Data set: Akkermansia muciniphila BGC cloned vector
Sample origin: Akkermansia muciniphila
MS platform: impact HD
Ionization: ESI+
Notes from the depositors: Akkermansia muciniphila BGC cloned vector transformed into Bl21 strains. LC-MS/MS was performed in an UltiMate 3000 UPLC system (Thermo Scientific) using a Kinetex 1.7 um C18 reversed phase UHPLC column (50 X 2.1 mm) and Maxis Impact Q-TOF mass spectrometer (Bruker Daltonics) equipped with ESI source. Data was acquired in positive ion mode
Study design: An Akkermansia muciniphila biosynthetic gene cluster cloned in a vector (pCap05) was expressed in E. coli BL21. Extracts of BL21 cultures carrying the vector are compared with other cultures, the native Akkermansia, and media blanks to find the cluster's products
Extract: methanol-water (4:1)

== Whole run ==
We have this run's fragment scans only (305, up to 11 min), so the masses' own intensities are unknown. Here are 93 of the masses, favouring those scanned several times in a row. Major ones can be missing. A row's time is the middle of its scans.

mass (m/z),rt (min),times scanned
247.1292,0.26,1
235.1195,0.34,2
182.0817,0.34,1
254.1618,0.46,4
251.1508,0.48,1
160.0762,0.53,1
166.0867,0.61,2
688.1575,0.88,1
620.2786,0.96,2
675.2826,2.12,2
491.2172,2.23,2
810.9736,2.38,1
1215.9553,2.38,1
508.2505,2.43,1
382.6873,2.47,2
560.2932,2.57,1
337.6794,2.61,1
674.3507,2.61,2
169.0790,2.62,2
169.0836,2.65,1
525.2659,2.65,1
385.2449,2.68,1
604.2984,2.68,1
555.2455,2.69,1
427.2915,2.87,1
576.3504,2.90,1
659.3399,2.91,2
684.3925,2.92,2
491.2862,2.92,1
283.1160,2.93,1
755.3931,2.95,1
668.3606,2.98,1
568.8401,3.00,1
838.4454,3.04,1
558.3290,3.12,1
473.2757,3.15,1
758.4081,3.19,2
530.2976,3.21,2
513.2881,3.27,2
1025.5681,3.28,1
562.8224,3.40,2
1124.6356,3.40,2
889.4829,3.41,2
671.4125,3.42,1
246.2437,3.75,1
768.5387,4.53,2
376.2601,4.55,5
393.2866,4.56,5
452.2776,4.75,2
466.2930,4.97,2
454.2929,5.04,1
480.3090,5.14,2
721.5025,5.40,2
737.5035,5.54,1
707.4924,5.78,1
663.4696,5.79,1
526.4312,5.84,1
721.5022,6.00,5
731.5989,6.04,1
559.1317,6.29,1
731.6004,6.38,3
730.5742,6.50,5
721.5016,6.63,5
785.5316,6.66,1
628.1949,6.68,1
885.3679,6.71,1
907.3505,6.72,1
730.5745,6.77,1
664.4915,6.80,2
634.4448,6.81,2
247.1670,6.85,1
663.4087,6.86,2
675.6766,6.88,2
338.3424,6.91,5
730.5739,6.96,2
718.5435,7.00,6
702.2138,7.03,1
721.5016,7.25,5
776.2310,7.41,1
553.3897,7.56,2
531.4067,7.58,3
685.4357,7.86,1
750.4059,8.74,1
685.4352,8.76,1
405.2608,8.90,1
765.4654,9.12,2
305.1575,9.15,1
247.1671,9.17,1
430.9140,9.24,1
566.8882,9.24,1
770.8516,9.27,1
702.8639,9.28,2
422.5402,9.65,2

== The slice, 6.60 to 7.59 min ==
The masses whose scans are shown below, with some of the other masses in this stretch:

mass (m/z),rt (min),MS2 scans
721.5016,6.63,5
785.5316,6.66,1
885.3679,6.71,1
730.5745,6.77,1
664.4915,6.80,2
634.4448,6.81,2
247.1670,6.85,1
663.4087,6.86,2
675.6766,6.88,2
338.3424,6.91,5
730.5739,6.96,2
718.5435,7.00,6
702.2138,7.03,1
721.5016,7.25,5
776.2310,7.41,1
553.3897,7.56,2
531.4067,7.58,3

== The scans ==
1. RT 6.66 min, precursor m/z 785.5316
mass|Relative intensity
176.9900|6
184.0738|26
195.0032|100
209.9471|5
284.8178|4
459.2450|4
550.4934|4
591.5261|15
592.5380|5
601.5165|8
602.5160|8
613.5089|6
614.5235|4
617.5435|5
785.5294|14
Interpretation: Ion C41H79NaO10P+, likely [M+Na]+ of C41H79O10P; structure open. Class: Glycerophospholipids.
Peak formulas, by exact mass: 195.0032 = C3H9NaO6P+ | 601.5165 = C37H70NaO4+ | 785.5294 = C41H79NaO10P+ precursor

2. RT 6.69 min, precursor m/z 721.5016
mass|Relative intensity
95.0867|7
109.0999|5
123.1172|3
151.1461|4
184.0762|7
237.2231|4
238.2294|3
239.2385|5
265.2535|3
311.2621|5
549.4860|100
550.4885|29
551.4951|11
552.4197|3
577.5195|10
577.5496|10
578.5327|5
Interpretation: The ion is C38H74O10P+. Another ion of the same compound would help confirm this.

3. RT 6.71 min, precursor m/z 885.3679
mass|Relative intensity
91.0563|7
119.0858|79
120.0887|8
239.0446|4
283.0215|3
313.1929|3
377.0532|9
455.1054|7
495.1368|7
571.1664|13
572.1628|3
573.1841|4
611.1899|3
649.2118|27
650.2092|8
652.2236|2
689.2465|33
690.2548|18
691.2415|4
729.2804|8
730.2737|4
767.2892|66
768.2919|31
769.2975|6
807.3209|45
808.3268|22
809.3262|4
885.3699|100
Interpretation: Tentatively CC(C)(c1ccccc1)c1ccc(OP2(=O)OCC3(CO2)COP(=O)(Oc2ccc(C(C)(C)c4ccccc4)cc2C(C)(C)c2ccccc2)OC3)c(C(C)(C)c2ccccc2)c1 (C53H58O8P2, [M+H]+).
Peak formulas, by exact mass: 119.0858 = C9H11+ | 239.0446 = C4H17O7P2+ | 611.1899 = C39H33O3P2+ | 649.2118 = C35H39O8P2+ | 691.2415 = C41H41O6P2+ | 729.2804 = C41H47O8P2+ | 807.3209 = C47H53O8P2+ loss of C6H6 | 885.3699 = C53H59O8P2+ precursor
Candidates for C53H58O8P2 [M+H]+, with the chance of each: CC(C)(c1ccccc1)c1ccc(OP2(=O)OCC3(CO2)COP(=O)(Oc2ccc(C(C)(C)c4ccccc4)cc2C(C)(C)c2ccccc2)OC3)c(C(C)(C)c2ccccc2)c1, p=0.55 | none of these, p=0.45

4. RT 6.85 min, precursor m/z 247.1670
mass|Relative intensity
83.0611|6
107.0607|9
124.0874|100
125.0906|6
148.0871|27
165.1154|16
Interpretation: Tentative composition C12H19N6+.
Peak formulas, by exact mass: 83.0611 = C4H7N2+ | 107.0607 = C6H7N2+ | 124.0874 = C6H10N3+ | 148.0871 = C8H10N3+ loss of C4H9N3

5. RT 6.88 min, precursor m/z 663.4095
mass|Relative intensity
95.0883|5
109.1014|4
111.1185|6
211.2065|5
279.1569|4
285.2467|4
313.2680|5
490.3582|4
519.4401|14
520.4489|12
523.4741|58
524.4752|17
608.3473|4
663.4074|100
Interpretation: Tentative composition C35H60NaO10+. A better scan would help confirm this.

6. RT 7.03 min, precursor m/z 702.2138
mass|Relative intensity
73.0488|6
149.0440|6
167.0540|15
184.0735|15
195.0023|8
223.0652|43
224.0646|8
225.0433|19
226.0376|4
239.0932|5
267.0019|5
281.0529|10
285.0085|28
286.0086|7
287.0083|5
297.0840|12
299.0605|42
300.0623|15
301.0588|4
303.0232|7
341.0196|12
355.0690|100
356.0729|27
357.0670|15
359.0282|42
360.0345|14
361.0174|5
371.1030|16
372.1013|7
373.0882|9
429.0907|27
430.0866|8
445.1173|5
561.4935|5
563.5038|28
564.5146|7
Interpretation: Likely siloxane background ion.

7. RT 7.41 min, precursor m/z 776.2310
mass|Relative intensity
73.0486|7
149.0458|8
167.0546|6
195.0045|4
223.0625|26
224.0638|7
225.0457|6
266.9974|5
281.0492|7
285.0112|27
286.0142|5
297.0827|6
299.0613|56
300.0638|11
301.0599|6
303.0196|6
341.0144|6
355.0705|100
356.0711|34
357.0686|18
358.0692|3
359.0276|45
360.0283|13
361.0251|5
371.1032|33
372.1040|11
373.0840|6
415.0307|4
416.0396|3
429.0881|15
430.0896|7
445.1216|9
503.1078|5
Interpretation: Likely siloxane background ion.

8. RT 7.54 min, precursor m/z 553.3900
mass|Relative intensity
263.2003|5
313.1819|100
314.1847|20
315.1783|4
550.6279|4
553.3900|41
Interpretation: Ion C30H58NaO5S+, likely [M+Na]+ of C30H58O5S; structure open.
Peak formulas, by exact mass: 313.1819 = C15H30NaO3S+ | 553.3900 = C30H58NaO5S+ precursor
Candidates for C30H58O5S [M+Na]+, with the chance of each: Didodecyl 3,3'-sulphinylbispropionate, CCCCCCCCCCCCOC(=O)CC[S+]([O-])CCC(=O)OCCCCCCCCCCCC, p=0.37 | none of these, p=0.63

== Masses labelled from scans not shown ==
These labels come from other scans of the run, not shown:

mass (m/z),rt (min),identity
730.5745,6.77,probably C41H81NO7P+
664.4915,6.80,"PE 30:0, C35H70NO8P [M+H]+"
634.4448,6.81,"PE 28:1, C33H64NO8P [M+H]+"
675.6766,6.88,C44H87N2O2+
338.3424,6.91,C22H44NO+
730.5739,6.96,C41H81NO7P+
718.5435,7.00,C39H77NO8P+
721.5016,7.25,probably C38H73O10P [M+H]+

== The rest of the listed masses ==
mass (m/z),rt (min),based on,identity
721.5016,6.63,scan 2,probably C38H74O10P+
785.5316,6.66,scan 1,probably C41H79O10P [M+Na]+
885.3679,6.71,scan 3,"tentatively CC(C)(c1ccccc1)c1ccc(OP2(=O)OCC3(CO2)COP(=O)(Oc2ccc(C(C)(C)c4ccccc4)cc2C(C)(C)c2ccccc2)OC3)c(C(C)(C)c2ccccc2)c1, C53H58O8P2 [M+H]+, usually a lab contaminant"
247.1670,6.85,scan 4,tentatively C12H19N6+
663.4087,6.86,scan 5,tentatively C35H60NaO10+
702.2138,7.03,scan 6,probably a siloxane background ion
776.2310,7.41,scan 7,probably a siloxane background ion
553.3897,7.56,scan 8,probably C30H58O5S [M+Na]+
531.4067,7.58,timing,probably [M+H]+ of the molecule that gives 553.3897 (C30H58O5S)

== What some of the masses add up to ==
- At 7.56 min, 2 masses probably come from one molecule, C30H58O5S: 553.3897 [M+Na]+ and 531.4067 [M+H]+.